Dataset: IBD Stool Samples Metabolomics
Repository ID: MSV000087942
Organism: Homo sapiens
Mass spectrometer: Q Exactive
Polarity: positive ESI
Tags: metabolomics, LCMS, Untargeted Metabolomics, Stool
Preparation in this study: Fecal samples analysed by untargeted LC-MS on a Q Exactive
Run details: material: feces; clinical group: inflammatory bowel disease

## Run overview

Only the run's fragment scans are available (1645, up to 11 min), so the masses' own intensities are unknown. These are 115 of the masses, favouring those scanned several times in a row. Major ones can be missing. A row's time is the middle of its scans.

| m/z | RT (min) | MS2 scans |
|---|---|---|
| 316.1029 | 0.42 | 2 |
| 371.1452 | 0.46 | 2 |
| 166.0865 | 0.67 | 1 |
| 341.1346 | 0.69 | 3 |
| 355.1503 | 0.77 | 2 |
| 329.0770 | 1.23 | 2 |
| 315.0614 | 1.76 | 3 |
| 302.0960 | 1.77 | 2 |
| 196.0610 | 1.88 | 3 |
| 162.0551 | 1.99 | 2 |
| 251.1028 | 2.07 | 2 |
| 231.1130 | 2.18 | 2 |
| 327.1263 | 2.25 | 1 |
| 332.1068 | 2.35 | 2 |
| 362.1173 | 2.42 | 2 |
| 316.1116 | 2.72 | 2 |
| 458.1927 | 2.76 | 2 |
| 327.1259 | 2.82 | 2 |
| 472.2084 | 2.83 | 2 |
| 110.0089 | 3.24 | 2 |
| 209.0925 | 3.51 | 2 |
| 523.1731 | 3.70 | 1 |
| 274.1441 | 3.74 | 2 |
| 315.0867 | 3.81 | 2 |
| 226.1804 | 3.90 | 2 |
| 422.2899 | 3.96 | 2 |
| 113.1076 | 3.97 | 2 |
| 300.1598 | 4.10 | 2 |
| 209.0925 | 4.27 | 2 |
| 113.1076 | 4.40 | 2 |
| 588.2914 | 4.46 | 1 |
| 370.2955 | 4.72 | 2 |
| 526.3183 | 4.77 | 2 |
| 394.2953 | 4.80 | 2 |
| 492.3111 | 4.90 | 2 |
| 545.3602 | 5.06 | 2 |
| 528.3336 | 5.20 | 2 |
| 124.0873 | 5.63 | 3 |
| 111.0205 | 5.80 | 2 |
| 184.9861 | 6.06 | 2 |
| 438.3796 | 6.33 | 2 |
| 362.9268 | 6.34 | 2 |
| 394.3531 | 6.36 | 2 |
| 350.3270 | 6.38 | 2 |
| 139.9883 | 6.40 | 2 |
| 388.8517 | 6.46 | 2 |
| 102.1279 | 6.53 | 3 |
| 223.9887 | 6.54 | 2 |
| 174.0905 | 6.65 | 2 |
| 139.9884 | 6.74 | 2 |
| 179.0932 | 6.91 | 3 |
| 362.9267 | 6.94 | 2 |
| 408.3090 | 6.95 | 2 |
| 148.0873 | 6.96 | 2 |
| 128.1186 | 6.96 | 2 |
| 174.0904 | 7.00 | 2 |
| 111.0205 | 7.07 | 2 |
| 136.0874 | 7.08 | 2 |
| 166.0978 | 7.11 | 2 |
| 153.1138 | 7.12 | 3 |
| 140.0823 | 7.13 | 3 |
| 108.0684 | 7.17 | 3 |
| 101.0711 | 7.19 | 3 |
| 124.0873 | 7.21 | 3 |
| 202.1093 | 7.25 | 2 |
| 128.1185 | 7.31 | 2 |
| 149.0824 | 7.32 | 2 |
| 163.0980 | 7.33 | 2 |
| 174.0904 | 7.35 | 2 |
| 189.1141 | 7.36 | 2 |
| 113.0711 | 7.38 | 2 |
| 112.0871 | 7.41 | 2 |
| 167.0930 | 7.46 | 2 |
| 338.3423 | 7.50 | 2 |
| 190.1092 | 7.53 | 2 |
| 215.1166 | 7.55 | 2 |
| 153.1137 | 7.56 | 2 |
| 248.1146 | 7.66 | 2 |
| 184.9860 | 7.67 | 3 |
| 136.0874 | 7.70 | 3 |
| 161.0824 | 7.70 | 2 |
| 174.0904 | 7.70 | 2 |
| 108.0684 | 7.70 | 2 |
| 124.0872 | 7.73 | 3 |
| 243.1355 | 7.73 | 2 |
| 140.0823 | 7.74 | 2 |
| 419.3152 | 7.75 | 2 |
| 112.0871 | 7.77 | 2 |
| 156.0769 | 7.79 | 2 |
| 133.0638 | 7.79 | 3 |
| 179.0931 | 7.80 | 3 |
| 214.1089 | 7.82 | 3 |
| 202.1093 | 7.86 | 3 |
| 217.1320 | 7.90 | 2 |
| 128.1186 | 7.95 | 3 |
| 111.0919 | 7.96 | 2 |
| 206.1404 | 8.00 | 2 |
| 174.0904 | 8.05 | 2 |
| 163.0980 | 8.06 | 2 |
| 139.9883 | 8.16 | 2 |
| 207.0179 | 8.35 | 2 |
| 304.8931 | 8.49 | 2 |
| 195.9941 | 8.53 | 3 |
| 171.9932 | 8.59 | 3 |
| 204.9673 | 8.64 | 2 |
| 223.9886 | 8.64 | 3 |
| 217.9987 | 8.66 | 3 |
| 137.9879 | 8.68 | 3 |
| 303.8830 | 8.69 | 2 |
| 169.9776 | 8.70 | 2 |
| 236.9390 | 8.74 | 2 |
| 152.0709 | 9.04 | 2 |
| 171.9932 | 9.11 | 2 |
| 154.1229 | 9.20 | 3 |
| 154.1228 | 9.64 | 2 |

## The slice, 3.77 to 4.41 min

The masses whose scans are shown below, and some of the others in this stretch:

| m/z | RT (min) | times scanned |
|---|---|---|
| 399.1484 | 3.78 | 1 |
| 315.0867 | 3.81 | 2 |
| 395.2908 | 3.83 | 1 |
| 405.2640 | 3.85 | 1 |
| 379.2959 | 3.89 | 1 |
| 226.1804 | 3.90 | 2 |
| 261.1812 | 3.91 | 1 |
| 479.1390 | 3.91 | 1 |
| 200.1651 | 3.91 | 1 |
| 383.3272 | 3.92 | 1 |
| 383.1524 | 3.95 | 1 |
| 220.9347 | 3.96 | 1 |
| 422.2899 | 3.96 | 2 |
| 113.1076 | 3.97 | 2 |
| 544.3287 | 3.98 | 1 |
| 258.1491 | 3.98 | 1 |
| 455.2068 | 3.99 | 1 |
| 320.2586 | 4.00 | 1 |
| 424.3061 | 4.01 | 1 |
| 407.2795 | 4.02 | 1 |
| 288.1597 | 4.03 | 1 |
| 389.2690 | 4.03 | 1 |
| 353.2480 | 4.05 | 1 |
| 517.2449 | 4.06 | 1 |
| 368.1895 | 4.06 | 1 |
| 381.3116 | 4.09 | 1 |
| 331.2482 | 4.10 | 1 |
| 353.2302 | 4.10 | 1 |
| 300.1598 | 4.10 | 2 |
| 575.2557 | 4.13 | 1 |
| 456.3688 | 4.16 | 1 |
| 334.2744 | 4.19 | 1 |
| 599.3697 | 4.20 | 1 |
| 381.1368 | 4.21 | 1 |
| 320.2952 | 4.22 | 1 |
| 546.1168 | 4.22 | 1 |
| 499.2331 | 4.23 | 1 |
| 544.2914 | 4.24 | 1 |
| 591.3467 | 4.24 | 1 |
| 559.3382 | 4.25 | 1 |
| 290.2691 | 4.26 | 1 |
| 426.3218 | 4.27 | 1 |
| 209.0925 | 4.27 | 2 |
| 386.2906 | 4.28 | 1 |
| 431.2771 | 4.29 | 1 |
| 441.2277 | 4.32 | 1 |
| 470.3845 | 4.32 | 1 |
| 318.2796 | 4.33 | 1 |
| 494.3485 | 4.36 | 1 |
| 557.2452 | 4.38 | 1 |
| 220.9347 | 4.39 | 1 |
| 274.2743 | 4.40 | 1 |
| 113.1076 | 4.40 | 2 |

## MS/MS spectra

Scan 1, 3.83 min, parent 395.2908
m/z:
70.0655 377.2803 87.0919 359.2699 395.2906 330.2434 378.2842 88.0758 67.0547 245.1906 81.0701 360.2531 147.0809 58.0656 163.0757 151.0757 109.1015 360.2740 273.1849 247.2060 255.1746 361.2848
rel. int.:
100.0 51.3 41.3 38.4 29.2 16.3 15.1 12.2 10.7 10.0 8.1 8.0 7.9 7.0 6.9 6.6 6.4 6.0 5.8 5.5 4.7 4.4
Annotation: Ion C22H39N2O4+, likely [M+H]+ of C22H38N2O4; structure open. (p = 0.83).
Peak formulas, by exact mass:
  58.0656 = C3H8N+
  67.0547 = C5H7+
  70.0655 = C4H8N+
  81.0701 = C6H9+
  87.0919 = C4H11N2+
  88.0758 = C4H10NO+
  109.1015 = C8H13+
  147.0809 = C10H11O+
  151.0757 = C9H11O2+
  163.0757 = C10H11O2+
  245.1906 = C17H25O+
  247.2060 = C17H27O+
  330.2434 = C21H32NO2+
  359.2699 = C22H35N2O2+ loss of 2 H2O
  360.2531 = C22H34NO3+ loss of H2O + NH3
  377.2803 = C22H37N2O3+ loss of H2O
  395.2906 = C22H39N2O4+ precursor

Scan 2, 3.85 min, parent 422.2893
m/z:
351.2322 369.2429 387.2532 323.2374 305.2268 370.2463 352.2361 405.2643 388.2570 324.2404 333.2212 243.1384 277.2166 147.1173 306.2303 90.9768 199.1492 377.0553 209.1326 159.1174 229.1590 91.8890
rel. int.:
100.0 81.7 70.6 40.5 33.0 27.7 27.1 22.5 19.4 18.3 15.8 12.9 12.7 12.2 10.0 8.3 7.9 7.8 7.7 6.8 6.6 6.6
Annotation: Tentatively 3a-7,12-diketo-cholanic-acid, CC(CCC(=O)O)C1CCC2C3C(=O)CC4CC(O)CCC4(C)C3CC(=O)C12C or a related isomer (C24H36O5, [M+NH4]+). (p = 0.64). Likely class: Steroids and steroid derivatives.
Peak formulas, by exact mass:
  147.1173 = C11H15+
  159.1174 = C12H15+
  199.1492 = C15H19+
  209.1326 = C16H17+
  229.1590 = C16H21O+
  277.2166 = C18H29O2+
  305.2268 = C23H29+
  323.2374 = C23H31O+
  333.2212 = C24H29O+
  351.2322 = C24H31O2+
  369.2429 = C24H33O3+ loss of 2 H2O + NH3
  387.2532 = C24H35O4+ loss of H2O + NH3
  405.2643 = C24H37O5+ loss of NH3
Possible structures for C24H36O5 [M+NH4]+ (probability):
  0.33 3a-7,12-diketo-cholanic-acid, CC(CCC(=O)O)C1CCC2C3C(=O)CC4CC(O)CCC4(C)C3CC(=O)C12C
  0.05 3alpha-Hydroxy-1,7-dioxo-5beta-cholan-24-oic Acid, CC(CCC(=O)O)C1CCC2C3C(=O)CC4CC(O)CC(=O)C4(C)C3CCC12C
  0.03 CC(CCC(=O)O)C1CCC2C3CC(=O)C4CC(=O)CCC4(C)C3CC(O)C12C
  0.59 not listed

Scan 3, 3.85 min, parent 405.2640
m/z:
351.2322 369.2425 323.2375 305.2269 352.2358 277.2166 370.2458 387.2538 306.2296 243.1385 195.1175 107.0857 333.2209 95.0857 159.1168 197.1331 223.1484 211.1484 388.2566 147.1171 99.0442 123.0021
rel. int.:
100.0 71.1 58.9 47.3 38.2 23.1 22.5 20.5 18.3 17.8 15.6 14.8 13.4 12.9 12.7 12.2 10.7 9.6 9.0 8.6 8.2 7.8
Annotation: [M+H]+ of C24H36O5. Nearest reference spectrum 3a-7,12-diketo-cholanic-acid, CC(CCC(=O)O)C1CCC2C3C(=O)CC4CC(O)CCC4(C)C3CC(=O)C12C; the fit is partial, so an isomer is as likely.
Peak formulas, by exact mass:
  107.0857 = C8H11+
  147.1171 = C11H15+
  159.1168 = C12H15+
  195.1175 = C15H15+
  197.1331 = C15H17+
  211.1484 = C16H19+
  243.1385 = C16H19O2+
  305.2269 = C23H29+
  323.2375 = C23H31O+
  351.2322 = C24H31O2+ loss of 3 H2O
  369.2425 = C24H33O3+ loss of 2 H2O
  387.2538 = C24H35O4+ loss of H2O

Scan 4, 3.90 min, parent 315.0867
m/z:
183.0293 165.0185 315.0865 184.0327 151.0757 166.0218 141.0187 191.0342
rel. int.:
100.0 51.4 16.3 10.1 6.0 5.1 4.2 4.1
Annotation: Ion C17H15O6+, likely [M+H]+ of C17H14O6; structure open. (p = 0.86).
Peak formulas, by exact mass:
  141.0187 = C6H5O4+
  151.0757 = C9H11O2+
  165.0185 = C8H5O4+
  183.0293 = C8H7O5+
  191.0342 = C10H7O4+
  315.0865 = C17H15O6+ precursor

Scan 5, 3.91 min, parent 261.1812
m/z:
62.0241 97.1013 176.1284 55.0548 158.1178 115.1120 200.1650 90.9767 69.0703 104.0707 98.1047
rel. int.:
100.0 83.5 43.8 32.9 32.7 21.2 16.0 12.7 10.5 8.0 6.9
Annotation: Putatively Carisoprodol (C12H24N2O4, [M+H]+): CCCC(C)(COC(N)=O)COC(=O)NC(C)C.
Peak formulas, by exact mass:
  55.0548 = C4H7+
  62.0241 = CH4NO2+
  69.0703 = C5H9+
  97.1013 = C7H13+
  104.0707 = C4H10NO2+ from *OC(=O)NC(C)C
  115.1120 = C7H15O+
  158.1178 = C8H16NO2+ from *CC(C)(CCC)COC(N)=O
  176.1284 = C8H18NO3+ from *OCC(C)(CCC)COC(N)=O
  200.1650 = C11H22NO2+ from *CC(C)(CCC)COC(=O)NC(C)C

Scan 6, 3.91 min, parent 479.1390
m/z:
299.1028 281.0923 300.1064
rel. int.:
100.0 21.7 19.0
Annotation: Formula candidates: C24H23N4O5S+ 0.17.

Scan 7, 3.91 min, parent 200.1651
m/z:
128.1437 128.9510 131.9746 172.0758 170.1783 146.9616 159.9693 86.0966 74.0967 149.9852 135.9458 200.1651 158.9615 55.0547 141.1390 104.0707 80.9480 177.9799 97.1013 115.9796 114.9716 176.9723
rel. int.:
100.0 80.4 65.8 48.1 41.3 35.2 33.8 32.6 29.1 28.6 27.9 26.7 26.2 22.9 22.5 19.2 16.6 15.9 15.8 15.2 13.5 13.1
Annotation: Ion formula probably C11H22NO2+. Some main peaks are unassigned, so the spectrum may be mixed.

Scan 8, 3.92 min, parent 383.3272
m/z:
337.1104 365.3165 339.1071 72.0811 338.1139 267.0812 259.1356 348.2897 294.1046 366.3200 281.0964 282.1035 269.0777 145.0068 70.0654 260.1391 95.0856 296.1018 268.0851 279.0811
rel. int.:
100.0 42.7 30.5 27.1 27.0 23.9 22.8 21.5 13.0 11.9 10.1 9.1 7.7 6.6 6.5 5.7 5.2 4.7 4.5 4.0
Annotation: Ion formula probably C22H43N2O3+.

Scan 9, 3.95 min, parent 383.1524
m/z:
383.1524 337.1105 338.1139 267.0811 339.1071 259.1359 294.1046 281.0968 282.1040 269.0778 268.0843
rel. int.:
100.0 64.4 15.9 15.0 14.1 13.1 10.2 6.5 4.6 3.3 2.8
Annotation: Ion C22H24ClN2O2+, likely [M+H]+ of C22H23ClN2O2; structure open. (p = 1.00). Likely class: Benzazepines.
Peak formulas, by exact mass:
  259.1359 = C19H17N+•
  267.0811 = C17H14ClN+•
  281.0968 = C18H16ClN+•
  282.1040 = C18H17ClN+
  294.1046 = C19H17ClN+ loss of C3H7NO2
  337.1105 = C20H18ClN2O+ loss of C2H6O
  383.1524 = C22H24ClN2O2+ precursor

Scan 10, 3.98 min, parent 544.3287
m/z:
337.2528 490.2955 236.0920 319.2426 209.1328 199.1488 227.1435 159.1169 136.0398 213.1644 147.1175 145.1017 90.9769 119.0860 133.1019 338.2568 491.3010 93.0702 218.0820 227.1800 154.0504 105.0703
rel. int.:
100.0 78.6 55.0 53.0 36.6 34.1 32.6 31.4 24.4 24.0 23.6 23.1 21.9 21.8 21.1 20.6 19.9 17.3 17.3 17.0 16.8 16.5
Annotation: Ion C31H46NO7+, likely [M+H]+ of C31H45NO7; structure open. (p = 0.92). Likely class: Steroids and steroid derivatives.
Peak formulas, by exact mass:
  93.0702 = C7H9+
  105.0703 = C8H9+
  119.0860 = C9H11+
  133.1019 = C10H13+
  136.0398 = C7H6NO2+
  145.1017 = C11H13+
  147.1175 = C11H15+
  154.0504 = C7H8NO3+
  159.1169 = C12H15+
  199.1488 = C15H19+
  209.1328 = C16H17+
  213.1644 = C16H21+
  218.0820 = C12H12NO3+
  227.1435 = C16H19O+
  227.1800 = C17H23+
  236.0920 = C12H14NO4+
  319.2426 = C24H31+
  337.2528 = C24H33O+
  490.2955 = C31H40NO4+ loss of 3 H2O
Possible structures for C31H45NO7 [M+H]+ (probability):
  0.17 CC(CCC(=O)Nc1ccc(O)c(C(=O)O)c1)C1CCC2C3C(O)CC4CC(O)CCC4(C)C3CC(O)C12C (in silico)
  0.83 not listed

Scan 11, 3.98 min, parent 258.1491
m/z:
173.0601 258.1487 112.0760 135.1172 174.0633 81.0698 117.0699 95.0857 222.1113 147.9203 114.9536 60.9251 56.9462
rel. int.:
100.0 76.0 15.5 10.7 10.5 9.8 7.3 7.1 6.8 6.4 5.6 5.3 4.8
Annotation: Tentatively Coumaperine, O=C(C=CC=Cc1ccc(O)cc1)N1CCCCC1 (C16H19NO2, [M+H]+). (p = 0.62).
Peak formulas, by exact mass:
  81.0698 = C6H9+
  95.0857 = C7H11+
  112.0760 = C6H10NO+
  117.0699 = C9H9+
  135.1172 = C10H15+
  173.0601 = C11H9O2+ loss of C5H11N
  258.1487 = C16H20NO2+ precursor
Possible structures for C16H19NO2 [M+H]+ (probability):
  0.62 Coumaperine, O=C(C=CC=Cc1ccc(O)cc1)N1CCCCC1
  0.38 not listed

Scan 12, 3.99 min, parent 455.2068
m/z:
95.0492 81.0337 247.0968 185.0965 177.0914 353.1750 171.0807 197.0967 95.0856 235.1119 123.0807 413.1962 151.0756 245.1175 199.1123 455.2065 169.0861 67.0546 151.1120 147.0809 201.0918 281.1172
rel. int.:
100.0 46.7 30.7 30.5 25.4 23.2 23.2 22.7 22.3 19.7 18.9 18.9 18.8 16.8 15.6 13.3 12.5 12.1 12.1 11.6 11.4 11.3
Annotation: Ion formula C26H31O7+; adduct and structure open. (p = 0.97).
Peak formulas, by exact mass:
  67.0546 = C5H7+
  81.0337 = C5H5O+
  95.0492 = C6H7O+
  95.0856 = C7H11+
  123.0807 = C8H11O+
  147.0809 = C10H11O+
  151.0756 = C9H11O2+
  151.1120 = C10H15O+
  169.0861 = C9H13O3+
  171.0807 = C12H11O+
  177.0914 = C11H13O2+
  185.0965 = C13H13O+
  197.0967 = C14H13O+
  199.1123 = C14H15O+
  201.0918 = C13H13O2+
  235.1119 = C17H15O+
  245.1175 = C15H17O3+
  247.0968 = C14H15O4+
  281.1172 = C18H17O3+
  353.1750 = C22H25O4+
  413.1962 = C24H29O6+ loss of C2H2O
  455.2065 = C26H31O7+ precursor

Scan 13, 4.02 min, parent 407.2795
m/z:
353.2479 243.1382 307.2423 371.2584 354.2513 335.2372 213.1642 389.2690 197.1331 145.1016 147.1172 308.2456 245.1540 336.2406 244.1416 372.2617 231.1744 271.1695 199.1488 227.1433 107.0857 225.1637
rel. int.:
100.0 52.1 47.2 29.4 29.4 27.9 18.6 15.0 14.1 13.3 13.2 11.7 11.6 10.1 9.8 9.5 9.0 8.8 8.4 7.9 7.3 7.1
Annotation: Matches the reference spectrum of 3-alpha-7-beta-12-keto. Formula C24H38O5, ion [M+H]+, structure CC(CCC(=O)O)C1CCC2C3C(O)CC4CC(O)CCC4(C)C3CC(=O)C12C.
Peak formulas, by exact mass:
  107.0857 = C8H11+
  145.1016 = C11H13+
  147.1172 = C11H15+
  197.1331 = C15H17+
  199.1488 = C15H19+
  213.1642 = C16H21+
  231.1744 = C16H23O+
  245.1540 = C16H21O2+
  307.2423 = C23H31+
  335.2372 = C24H31O+
  353.2479 = C24H33O2+ loss of 3 H2O
  371.2584 = C24H35O3+ loss of 2 H2O
  389.2690 = C24H37O4+ loss of H2O

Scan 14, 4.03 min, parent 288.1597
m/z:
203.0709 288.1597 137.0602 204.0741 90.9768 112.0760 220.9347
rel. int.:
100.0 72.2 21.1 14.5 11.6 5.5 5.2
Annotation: Ion formula C17H22NO3+; adduct and structure open. (p = 1.00). Likely class: Phenols.
Peak formulas, by exact mass:
  112.0760 = C6H10NO+
  137.0602 = C8H9O2+
  203.0709 = C12H11O3+ loss of C5H11N
  288.1597 = C17H22NO3+ precursor

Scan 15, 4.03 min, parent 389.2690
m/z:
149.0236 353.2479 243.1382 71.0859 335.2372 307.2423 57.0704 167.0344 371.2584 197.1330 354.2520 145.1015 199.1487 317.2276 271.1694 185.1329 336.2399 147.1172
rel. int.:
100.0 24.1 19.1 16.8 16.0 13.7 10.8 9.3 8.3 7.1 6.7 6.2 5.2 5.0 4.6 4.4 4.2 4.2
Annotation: Elutes with scan 13, and the two masses fit one molecule, C24H38O5, as [M+H]+ there and [M+H-H2O]+ here. That would make the ion C24H37O4+.
Peak formulas, by exact mass:
  57.0704 = C4H9+
  71.0859 = C5H11+
  145.1015 = C11H13+
  147.1172 = C11H15+
  149.0236 = C8H5O3+
  167.0344 = C8H7O4+
  185.1329 = C14H17+
  197.1330 = C15H17+
  199.1487 = C15H19+
  243.1382 = C16H19O2+
  271.1694 = C18H23O2+
  307.2423 = C23H31+
  317.2276 = C24H29+
  335.2372 = C24H31O+ loss of 3 H2O
  353.2479 = C24H33O2+ loss of 2 H2O
  371.2584 = C24H35O3+ loss of H2O

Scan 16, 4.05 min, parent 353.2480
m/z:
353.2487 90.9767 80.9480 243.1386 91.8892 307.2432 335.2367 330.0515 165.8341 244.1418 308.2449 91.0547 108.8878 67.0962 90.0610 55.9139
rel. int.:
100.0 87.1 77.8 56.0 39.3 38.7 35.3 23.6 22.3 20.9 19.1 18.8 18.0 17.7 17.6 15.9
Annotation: Ion formula C24H33O2+; adduct and structure open. A better scan would help confirm this.

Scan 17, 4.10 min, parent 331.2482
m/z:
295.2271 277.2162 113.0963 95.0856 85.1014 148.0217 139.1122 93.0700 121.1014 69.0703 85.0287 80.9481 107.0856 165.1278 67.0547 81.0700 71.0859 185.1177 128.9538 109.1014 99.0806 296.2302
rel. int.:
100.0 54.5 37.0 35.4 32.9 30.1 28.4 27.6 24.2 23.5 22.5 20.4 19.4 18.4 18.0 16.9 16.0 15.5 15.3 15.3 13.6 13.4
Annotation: Ion C18H35O5+, likely [M+H]+ of C18H34O5; structure open. (p = 0.95).
Peak formulas, by exact mass:
  67.0547 = C5H7+
  69.0703 = C5H9+
  71.0859 = C5H11+
  81.0700 = C6H9+
  85.0287 = C4H5O2+
  85.1014 = C6H13+
  93.0700 = C7H9+
  95.0856 = C7H11+
  99.0806 = C6H11O+
  107.0856 = C8H11+
  109.1014 = C8H13+
  113.0963 = C7H13O+
  121.1014 = C9H13+
  139.1122 = C9H15O+
  165.1278 = C11H17O+
  185.1177 = C10H17O3+
  277.2162 = C18H29O2+ loss of 3 H2O
  295.2271 = C18H31O3+ loss of 2 H2O

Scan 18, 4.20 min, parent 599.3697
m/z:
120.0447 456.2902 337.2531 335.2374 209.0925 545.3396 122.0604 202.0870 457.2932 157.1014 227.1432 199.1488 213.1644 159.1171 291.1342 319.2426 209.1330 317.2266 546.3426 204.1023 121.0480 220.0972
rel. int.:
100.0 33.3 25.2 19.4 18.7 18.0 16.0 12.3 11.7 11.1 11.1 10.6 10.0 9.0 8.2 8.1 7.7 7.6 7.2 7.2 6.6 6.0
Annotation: Ion C34H51N2O7+, likely [M+H]+ of C34H50N2O7; structure open. (p = 0.99). Likely class: Steroids and steroid derivatives.
Peak formulas, by exact mass:
  120.0447 = C7H6NO+
  122.0604 = C7H8NO+
  157.1014 = C12H13+
  159.1171 = C12H15+
  199.1488 = C15H19+
  202.0870 = C12H12NO2+
  204.1023 = C12H14NO2+
  209.0925 = C10H13N2O3+
  209.1330 = C16H17+
  213.1644 = C16H21+
  220.0972 = C12H14NO3+
  227.1432 = C16H19O+
  291.1342 = C15H19N2O4+
  317.2266 = C24H29+
  319.2426 = C24H31+
  335.2374 = C24H31O+
  337.2531 = C24H33O+
  456.2902 = C31H38NO2+
  545.3396 = C34H45N2O4+ loss of 3 H2O
Possible structures for C34H50N2O7 [M+H]+ (probability):
  0.06 CC(NC(=O)c1ccc(NC(=O)CCC(C)C2CCC3C4C(O)CC5CC(O)CCC5(C)C4CC(O)C23C)cc1)C(=O)O (in silico)
  0.04 CC(CCC(=O)Nc1ccc(C(=O)NCCC(=O)O)cc1)C1CCC2C3C(O)CC4CC(O)CCC4(C)C3CC(O)C12C (in silico)
  0.90 not listed

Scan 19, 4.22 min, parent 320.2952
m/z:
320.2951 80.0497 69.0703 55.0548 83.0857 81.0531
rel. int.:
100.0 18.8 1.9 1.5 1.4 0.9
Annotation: Ion C21H38NO+, likely [M]+ of C21H38NO; structure open. (p = 0.85). Likely class: Pyridines and derivatives.
Peak formulas, by exact mass:
  55.0548 = C4H7+
  69.0703 = C5H9+
  80.0497 = C5H6N+
  83.0857 = C6H11+
  320.2951 = C21H38NO+ precursor
Possible structures for C21H38NO [M]+ (probability):
  0.16 16-pyridin-1-ium-1-ylhexadecan-1-ol, OCCCCCCCCCCCCCCCC[n+]1ccccc1
  0.84 not listed

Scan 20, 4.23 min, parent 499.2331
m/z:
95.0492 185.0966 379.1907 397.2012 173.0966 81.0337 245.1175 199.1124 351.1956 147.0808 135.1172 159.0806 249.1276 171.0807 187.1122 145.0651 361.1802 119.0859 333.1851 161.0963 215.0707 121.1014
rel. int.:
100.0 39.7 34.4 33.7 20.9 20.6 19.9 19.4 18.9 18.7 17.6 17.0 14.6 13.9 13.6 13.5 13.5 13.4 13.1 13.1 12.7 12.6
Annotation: Ion formula C28H35O8+; adduct and structure open. (p = 0.99).
Peak formulas, by exact mass:
  81.0337 = C5H5O+
  95.0492 = C6H7O+
  119.0859 = C9H11+
  121.1014 = C9H13+
  135.1172 = C10H15+
  145.0651 = C10H9O+
  147.0808 = C10H11O+
  159.0806 = C11H11O+
  161.0963 = C11H13O+
  171.0807 = C12H11O+
  173.0966 = C12H13O+
  185.0966 = C13H13O+
  187.1122 = C13H15O+
  199.1124 = C14H15O+
  215.0707 = C13H11O3+
  245.1175 = C15H17O3+
  249.1276 = C18H17O+
  333.1851 = C23H25O2+
  351.1956 = C23H27O3+
  361.1802 = C24H25O3+
  379.1907 = C24H27O4+
  397.2012 = C24H29O5+

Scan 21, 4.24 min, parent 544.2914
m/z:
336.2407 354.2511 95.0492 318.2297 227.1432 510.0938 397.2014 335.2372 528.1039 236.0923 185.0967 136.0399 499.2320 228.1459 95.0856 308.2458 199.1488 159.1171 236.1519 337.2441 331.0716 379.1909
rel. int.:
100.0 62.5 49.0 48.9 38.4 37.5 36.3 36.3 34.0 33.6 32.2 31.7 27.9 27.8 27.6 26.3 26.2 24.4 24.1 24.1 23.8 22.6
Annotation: Low-mass fragments fit 159.1171 C12H15+, 95.0856 C7H11+, 95.0492 C6H7O+.

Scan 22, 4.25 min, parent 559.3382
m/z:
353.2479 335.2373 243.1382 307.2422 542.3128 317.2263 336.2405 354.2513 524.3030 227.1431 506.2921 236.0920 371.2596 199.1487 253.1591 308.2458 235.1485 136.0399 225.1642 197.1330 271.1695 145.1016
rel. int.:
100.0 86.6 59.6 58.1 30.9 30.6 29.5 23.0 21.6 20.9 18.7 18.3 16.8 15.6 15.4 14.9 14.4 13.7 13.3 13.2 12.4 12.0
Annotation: Ion C31H47N2O7+, likely [M+NH4]+ of C31H43NO7; structure open. (p = 0.93). Likely class: Steroids and steroid derivatives.
Peak formulas, by exact mass:
  136.0399 = C7H6NO2+
  145.1016 = C11H13+
  197.1330 = C15H17+
  199.1487 = C15H19+
  225.1642 = C17H21+
  227.1431 = C16H19O+
  235.1485 = C18H19+
  236.0920 = C12H14NO4+
  243.1382 = C16H19O2+
  253.1591 = C18H21O+
  271.1695 = C18H23O2+
  307.2422 = C23H31+
  317.2263 = C24H29+
  335.2373 = C24H31O+
  353.2479 = C24H33O2+
  371.2596 = C24H35O3+
  506.2921 = C31H40NO5+ loss of 2 H2O + NH3
  524.3030 = C31H42NO6+ loss of H2O + NH3
  542.3128 = C31H44NO7+ loss of NH3
Possible structures for C31H43NO7 [M+NH4]+ (probability):
  0.20 CC(CCC(=O)Nc1ccc(O)c(C(=O)O)c1)C1CCC2C3C(=O)CC4CC(O)CCC4(C)C3CC(O)C12C (in silico)
  0.80 not listed

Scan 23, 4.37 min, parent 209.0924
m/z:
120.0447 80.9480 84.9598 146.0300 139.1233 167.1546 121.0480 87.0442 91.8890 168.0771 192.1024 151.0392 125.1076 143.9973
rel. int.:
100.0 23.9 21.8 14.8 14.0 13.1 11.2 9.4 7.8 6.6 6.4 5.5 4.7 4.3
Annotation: Ion formula probably C10H13N2O3+. This spectrum alone may not be enough to confirm it. (p = 0.61).
Peak formulas, by exact mass:
  87.0442 = C4H7O2+
  120.0447 = C7H6NO+ loss of C3H7NO2
  125.1076 = C7H13N2+ loss of C3O3
  151.0392 = C8H7O3+ loss of C2H6N2

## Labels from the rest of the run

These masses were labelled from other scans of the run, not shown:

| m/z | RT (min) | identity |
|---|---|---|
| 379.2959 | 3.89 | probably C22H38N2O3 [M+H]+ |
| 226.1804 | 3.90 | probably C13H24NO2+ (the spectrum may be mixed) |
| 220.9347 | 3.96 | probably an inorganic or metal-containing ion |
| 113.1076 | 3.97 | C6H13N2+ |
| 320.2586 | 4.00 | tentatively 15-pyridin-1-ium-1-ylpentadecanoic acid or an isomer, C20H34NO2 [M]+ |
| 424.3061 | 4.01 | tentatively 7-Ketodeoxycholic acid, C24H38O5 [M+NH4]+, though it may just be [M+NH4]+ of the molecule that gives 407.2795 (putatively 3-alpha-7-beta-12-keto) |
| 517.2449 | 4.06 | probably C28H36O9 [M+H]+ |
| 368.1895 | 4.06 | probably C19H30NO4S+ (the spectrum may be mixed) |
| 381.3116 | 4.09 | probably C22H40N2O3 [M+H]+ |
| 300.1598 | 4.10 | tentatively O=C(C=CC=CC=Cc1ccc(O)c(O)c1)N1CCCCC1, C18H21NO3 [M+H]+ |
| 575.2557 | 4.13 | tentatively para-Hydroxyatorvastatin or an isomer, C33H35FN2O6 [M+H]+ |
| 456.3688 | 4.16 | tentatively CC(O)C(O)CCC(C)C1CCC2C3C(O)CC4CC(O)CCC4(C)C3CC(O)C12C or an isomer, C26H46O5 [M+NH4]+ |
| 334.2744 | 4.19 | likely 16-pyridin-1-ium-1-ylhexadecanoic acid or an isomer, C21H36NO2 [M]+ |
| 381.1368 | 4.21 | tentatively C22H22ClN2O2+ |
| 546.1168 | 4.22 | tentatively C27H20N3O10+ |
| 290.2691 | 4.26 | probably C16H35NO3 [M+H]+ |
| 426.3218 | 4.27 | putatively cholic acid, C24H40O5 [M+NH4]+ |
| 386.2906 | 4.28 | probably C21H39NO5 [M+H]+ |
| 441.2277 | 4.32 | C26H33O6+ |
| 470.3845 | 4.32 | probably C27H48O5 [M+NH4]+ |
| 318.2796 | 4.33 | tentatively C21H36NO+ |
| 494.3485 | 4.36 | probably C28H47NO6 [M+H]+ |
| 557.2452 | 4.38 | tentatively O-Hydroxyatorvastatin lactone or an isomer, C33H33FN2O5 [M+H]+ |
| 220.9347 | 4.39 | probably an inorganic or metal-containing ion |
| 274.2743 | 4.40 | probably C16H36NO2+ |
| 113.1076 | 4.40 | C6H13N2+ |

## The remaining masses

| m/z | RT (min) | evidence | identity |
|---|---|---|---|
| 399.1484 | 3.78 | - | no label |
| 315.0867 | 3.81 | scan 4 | probably C17H14O6 [M+H]+ |
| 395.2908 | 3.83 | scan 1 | probably C22H38N2O4 [M+H]+ |
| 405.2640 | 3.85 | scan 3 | tentatively 3a-7,12-diketo-cholanic-acid or an isomer, C24H36O5 [M+H]+ |
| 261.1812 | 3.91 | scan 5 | putatively Carisoprodol, C12H24N2O4 [M+H]+ |
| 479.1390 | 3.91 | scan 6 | no label |
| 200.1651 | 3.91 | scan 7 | tentatively C11H22NO2+ (the spectrum may be mixed) |
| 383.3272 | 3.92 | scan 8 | tentatively C22H43N2O3+ |
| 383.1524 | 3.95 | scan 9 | probably C22H23ClN2O2 [M+H]+ |
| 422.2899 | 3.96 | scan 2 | tentatively 3a-7,12-diketo-cholanic-acid or an isomer, C24H36O5 [M+NH4]+ |
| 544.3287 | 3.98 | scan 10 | probably C31H45NO7 [M+H]+ |
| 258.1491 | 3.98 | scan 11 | tentatively Coumaperine, C16H19NO2 [M+H]+ |
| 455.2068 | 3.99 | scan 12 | C26H31O7+ |
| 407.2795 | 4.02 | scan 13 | putatively 3-alpha-7-beta-12-keto, C24H38O5 [M+H]+ |
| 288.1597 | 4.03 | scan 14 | C17H22NO3+ |
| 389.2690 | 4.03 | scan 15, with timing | probably [M+H-H2O]+ of the molecule that gives 407.2795 (putatively 3-alpha-7-beta-12-keto) |
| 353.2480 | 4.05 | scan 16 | probably C24H33O2+ |
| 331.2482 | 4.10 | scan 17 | probably C18H34O5 [M+H]+ |
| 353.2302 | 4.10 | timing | probably [M+Na]+ of the molecule that gives 331.2482 (C18H34O5) |
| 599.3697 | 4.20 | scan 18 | probably C34H50N2O7 [M+H]+ |
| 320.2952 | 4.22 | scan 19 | probably C21H38NO [M]+ |
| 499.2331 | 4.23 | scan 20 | C28H35O8+ |
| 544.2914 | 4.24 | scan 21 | no label |
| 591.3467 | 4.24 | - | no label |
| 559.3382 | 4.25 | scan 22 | probably C31H43NO7 [M+NH4]+ |
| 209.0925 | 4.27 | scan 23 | tentatively C10H13N2O3+ |
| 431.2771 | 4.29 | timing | probably [M+Na]+ of the molecule that gives 426.3218 (putatively cholic acid) |

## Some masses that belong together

- At 4.02 min, 2 masses probably come from one molecule, putatively 3-alpha-7-beta-12-keto (C24H38O5): 407.2795 [M+H]+ and 389.2690 [M+H-H2O]+.
- At 4.10 min, 2 masses probably come from one molecule, C18H34O5: 331.2482 [M+H]+ and 353.2302 [M+Na]+.
- At 4.27 min, 2 masses probably come from one molecule, putatively cholic acid (C24H40O5): 426.3218 [M+NH4]+ and 431.2771 [M+Na]+.